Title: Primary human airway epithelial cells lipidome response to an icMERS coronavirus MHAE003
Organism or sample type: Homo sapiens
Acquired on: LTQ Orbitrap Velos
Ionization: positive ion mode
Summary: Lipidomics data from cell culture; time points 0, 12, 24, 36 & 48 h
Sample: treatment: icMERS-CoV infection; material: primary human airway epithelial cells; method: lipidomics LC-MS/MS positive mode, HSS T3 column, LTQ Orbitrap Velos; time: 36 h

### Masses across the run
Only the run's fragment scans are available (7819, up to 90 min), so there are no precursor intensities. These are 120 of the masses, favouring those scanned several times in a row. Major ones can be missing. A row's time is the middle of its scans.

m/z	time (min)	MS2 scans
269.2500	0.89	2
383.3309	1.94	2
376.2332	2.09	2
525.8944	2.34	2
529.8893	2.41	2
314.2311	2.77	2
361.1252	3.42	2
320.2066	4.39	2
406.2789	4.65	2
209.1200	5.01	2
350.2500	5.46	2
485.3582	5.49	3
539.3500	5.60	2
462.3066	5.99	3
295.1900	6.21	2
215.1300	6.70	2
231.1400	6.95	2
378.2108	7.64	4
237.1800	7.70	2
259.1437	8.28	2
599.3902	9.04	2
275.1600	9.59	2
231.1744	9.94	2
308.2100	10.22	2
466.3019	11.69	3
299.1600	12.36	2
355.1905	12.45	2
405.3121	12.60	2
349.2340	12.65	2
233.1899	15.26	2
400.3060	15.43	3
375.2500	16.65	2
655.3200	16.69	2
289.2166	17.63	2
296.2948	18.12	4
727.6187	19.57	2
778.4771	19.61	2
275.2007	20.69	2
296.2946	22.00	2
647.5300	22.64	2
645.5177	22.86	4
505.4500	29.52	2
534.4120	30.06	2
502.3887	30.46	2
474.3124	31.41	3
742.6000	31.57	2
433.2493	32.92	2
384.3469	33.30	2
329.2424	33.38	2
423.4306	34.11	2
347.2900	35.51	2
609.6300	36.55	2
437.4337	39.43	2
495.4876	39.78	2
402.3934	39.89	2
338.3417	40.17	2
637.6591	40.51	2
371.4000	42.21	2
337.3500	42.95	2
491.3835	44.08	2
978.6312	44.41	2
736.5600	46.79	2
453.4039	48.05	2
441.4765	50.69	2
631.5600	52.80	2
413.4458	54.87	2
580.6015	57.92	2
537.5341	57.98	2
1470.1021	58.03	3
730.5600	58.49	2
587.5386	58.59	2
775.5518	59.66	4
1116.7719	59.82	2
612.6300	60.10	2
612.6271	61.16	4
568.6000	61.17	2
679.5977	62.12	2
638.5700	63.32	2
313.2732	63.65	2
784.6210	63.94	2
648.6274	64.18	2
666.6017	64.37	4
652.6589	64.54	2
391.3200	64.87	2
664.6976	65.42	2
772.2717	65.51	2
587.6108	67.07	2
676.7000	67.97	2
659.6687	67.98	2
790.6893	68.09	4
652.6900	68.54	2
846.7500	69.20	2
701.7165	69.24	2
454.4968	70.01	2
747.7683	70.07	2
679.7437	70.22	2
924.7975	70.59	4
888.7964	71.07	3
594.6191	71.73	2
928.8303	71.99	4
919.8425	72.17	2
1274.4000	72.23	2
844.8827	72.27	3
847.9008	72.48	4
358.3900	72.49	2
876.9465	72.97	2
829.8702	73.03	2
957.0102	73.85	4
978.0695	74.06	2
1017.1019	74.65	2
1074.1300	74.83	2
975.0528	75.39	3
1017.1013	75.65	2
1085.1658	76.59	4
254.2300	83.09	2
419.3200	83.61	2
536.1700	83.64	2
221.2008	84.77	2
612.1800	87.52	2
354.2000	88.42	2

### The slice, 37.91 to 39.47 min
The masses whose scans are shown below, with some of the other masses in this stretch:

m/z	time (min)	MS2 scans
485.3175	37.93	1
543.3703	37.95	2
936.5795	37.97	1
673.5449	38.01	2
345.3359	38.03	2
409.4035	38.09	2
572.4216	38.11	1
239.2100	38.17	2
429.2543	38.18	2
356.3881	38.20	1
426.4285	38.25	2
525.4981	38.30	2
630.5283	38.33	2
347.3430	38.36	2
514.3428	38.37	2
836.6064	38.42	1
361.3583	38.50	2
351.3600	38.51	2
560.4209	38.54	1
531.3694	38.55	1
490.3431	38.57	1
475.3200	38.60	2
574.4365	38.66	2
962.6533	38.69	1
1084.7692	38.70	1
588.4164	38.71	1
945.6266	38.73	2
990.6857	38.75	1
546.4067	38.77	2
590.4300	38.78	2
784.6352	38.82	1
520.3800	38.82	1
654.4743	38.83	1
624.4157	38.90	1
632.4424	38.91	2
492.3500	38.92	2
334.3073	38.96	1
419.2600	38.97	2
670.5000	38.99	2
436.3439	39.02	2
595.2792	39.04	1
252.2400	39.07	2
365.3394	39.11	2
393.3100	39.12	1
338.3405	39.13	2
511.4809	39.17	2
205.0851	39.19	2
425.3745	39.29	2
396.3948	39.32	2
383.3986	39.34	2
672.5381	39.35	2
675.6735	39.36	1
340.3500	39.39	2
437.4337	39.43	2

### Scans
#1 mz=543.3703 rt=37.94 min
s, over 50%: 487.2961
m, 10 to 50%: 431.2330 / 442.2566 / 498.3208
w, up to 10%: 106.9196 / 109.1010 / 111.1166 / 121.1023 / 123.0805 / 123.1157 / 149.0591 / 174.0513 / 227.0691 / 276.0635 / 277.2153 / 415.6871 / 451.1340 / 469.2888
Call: Small ions: 121.1023 C9H13+, 111.1166 C8H15+, 109.1010 C8H13+. No formula scored well. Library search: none.

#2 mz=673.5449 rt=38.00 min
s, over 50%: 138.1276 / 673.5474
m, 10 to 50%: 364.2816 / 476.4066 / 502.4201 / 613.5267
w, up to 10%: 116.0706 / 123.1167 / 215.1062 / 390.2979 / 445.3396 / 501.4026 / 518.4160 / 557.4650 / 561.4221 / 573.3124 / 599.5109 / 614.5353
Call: Precursor loses C2H4O2 to 613.5267. Small ions: 138.1276 C9H16N+, 123.1167 C9H15+, 116.0706 C5H10NO2+. No formula scored well. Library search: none.

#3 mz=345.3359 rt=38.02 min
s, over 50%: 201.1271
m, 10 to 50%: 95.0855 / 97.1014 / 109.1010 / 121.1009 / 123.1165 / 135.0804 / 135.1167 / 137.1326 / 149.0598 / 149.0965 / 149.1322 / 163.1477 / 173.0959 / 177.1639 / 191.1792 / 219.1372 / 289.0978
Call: Best ion formula, uncertain: C21H45O3+. A better scan would help confirm this.

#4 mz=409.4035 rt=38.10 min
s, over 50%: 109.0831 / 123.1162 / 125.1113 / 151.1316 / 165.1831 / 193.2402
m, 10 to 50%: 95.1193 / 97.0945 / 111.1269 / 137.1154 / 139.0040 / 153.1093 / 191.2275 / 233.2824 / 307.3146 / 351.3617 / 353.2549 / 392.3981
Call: The ion is C27H53O2+. A better scan would help confirm this.

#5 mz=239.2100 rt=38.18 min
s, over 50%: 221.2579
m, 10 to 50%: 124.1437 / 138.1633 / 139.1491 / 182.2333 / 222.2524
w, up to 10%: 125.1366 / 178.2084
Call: The ion is C14H27N2O+. A better scan would help confirm this. Much of the strong signal is not assigned to this ion.

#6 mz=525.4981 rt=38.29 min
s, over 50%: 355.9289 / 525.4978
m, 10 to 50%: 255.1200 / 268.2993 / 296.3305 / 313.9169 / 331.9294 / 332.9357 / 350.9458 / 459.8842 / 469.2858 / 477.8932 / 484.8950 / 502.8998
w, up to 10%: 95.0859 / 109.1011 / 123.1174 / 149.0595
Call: Small ions: 123.1174 C9H15+, 109.1011 C8H13+, 95.0859 C7H11+. No formula scored well. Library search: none.

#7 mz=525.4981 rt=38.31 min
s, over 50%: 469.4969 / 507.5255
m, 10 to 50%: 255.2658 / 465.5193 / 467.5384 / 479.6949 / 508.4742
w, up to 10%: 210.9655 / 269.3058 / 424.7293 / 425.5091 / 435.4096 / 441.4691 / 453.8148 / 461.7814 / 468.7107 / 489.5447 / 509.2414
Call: Precursor loses NH3 to 508.4742. Best ion formula, uncertain: C32H65N2O3+.

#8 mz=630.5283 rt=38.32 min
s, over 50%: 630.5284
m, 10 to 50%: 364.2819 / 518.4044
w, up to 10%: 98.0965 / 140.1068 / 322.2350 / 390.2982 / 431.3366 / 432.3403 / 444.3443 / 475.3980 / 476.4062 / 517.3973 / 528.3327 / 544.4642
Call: Reads as inorganic or metal-containing ion. A better scan would help confirm this.

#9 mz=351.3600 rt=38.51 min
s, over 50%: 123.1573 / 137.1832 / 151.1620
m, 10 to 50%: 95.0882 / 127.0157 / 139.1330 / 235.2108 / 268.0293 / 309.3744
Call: Best ion formula, uncertain: C24H47O+. A better scan would help confirm this. Much of the strong signal is not assigned to this ion.

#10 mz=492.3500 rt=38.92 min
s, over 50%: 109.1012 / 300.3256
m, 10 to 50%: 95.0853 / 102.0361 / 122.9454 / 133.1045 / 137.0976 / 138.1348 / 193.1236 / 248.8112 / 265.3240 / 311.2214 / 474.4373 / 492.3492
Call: Small ions: 109.1012 C8H13+, 95.0853 C7H11+. No formula scored well. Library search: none.

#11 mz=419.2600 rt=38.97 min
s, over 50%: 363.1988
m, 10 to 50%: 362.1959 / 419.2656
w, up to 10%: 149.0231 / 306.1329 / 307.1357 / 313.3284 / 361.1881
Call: Precursor loses C4H8 to 363.1988. Tentative formulas, best first: C21H39O8+ 0.12. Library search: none.

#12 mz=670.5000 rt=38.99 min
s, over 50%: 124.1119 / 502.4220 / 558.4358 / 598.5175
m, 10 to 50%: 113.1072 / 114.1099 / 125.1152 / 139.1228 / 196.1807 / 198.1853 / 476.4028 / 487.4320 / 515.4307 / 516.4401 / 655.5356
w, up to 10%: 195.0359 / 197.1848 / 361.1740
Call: Small ions: 139.1228 C8H15N2+, 124.1119 C8H14N+, 113.1072 C6H13N2+. No formula scored well. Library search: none.

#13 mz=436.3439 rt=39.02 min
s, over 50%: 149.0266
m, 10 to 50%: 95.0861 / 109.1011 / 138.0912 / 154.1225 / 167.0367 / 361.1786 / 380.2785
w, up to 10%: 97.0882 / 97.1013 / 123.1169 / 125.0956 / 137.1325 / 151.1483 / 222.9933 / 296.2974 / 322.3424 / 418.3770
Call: Small ions: 137.1325 C10H17+, 123.1169 C9H15+, 109.1011 C8H13+, 97.1013 C7H13+, 95.0861 C7H11+. No formula scored well. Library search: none.

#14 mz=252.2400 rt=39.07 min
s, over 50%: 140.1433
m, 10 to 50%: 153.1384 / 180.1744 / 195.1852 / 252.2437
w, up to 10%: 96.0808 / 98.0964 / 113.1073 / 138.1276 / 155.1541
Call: Ion C15H30N3+, likely [M+H]+ of C15H29N3; structure open.

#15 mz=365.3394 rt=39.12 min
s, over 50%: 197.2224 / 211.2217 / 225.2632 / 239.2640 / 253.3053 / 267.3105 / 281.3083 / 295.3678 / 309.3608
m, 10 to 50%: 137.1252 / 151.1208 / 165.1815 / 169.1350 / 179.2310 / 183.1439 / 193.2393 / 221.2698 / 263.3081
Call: The ion is C24H45O2+. A better scan would help confirm this. Much of the strong signal is not assigned to this ion.

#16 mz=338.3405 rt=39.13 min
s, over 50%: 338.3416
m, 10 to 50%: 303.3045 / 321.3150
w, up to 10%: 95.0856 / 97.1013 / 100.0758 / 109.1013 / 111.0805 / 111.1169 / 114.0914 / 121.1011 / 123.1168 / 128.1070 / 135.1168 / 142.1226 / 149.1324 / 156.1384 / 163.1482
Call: Precursor loses NH3 to 321.3150, H2O + NH3 to 303.3045. Tentatively the lipid FA 22:1 amide (C22H43NO, [M+H]+).

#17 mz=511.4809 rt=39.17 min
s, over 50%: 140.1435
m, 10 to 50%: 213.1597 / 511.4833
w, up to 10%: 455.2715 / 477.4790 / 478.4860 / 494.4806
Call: Best ion formula, uncertain: C31H63N2O3+.

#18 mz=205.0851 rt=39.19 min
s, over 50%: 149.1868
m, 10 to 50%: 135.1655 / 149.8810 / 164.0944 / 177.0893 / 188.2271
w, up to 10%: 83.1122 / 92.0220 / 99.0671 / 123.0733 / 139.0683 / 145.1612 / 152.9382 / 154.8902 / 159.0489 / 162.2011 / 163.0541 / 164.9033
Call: The ion is C12H13O3+. A better scan would help confirm this. Much of the strong signal is not assigned to this ion.

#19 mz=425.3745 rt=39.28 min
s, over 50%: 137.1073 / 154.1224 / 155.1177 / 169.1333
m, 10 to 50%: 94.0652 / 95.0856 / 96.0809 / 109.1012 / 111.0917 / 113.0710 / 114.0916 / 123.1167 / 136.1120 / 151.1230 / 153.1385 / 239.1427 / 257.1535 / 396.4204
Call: Small ions: 153.1385 C9H17N2+, 151.1230 C9H15N2+, 137.1073 C8H13N2+, 96.0809 C6H10N+, 94.0652 C6H8N+. Tentative formulas, best first: C25H49N2O3+ 0.15. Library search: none.

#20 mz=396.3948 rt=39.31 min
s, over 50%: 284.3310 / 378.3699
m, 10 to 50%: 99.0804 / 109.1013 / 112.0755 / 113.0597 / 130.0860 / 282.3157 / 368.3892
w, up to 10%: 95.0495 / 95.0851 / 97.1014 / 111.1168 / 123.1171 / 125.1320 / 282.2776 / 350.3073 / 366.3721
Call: Small ions: 123.1171 C9H15+, 111.1168 C8H15+, 109.1013 C8H13+, 97.1014 C7H13+, 95.0851 C7H11+. No formula scored well. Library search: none.

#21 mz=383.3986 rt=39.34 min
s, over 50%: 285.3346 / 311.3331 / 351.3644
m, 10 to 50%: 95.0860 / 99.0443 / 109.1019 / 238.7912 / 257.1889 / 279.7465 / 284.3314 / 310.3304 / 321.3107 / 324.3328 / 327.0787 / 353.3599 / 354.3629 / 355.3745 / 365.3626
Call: The ion is C24H51N2O+. A better scan would help confirm this.

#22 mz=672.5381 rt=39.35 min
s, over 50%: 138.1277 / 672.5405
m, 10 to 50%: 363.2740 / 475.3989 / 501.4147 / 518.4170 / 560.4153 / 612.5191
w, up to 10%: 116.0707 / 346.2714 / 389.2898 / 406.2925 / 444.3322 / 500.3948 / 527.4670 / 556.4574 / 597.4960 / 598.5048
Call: Reads as inorganic or metal-containing ion. A better scan would help confirm this.

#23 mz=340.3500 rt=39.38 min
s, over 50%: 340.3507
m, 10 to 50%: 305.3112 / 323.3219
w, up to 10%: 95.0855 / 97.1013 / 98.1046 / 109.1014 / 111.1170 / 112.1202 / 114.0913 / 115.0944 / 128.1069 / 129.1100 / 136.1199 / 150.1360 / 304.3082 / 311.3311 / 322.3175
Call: Small ions: 111.1170 C8H15+, 109.1014 C8H13+, 97.1013 C7H13+, 95.0855 C7H11+. No formula scored well. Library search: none.

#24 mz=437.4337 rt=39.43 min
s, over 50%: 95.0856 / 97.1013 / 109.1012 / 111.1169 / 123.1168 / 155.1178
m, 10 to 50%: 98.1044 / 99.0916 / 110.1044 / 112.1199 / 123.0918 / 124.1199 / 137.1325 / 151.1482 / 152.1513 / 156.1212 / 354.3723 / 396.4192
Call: The ion is C29H57O2+. A better scan would help confirm this.

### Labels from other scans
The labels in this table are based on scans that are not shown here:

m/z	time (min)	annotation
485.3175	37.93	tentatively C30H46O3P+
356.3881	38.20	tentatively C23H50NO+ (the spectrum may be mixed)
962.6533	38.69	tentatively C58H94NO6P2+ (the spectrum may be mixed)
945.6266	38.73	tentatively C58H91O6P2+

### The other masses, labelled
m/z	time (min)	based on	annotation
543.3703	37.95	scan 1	no label
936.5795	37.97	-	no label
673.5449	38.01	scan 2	no label
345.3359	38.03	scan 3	tentatively C21H45O3+
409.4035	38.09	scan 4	probably C27H53O2+
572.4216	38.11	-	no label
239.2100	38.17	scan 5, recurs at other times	probably C14H27N2O+ (the spectrum may be mixed) (perhaps background, or a peak's tail)
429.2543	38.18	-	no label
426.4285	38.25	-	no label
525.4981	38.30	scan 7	tentatively C32H65N2O3+
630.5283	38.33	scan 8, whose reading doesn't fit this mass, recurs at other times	no label (perhaps background, or a peak's tail)
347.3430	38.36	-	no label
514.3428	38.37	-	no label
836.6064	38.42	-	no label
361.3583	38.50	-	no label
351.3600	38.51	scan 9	tentatively C24H47O+ (the spectrum may be mixed)
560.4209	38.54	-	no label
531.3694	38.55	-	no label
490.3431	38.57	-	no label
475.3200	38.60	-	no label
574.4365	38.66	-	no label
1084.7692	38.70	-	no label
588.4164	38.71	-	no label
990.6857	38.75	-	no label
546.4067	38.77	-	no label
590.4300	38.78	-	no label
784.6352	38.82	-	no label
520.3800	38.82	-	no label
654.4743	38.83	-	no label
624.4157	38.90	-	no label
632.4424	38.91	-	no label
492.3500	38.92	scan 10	no label
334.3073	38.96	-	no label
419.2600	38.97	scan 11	no label
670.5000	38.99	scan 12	no label
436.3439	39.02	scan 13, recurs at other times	no label (perhaps background, or a peak's tail)
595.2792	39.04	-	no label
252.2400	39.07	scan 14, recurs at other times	probably C15H29N3 [M+H]+ (perhaps background, or a peak's tail)
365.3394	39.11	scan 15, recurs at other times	probably C24H45O2+ (the spectrum may be mixed) (perhaps background, or a peak's tail)
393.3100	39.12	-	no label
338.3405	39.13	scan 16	tentatively FA 22:1 amide, C22H43NO [M+H]+, usually a lab contaminant
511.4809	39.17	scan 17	tentatively C31H63N2O3+
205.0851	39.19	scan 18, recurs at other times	probably C12H13O3+ (the spectrum may be mixed) (perhaps background, or a peak's tail)
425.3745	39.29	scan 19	no label
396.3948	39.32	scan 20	no label
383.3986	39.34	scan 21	probably C24H51N2O+
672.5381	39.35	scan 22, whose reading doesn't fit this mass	no label
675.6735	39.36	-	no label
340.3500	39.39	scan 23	no label
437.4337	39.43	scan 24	probably C29H57O2+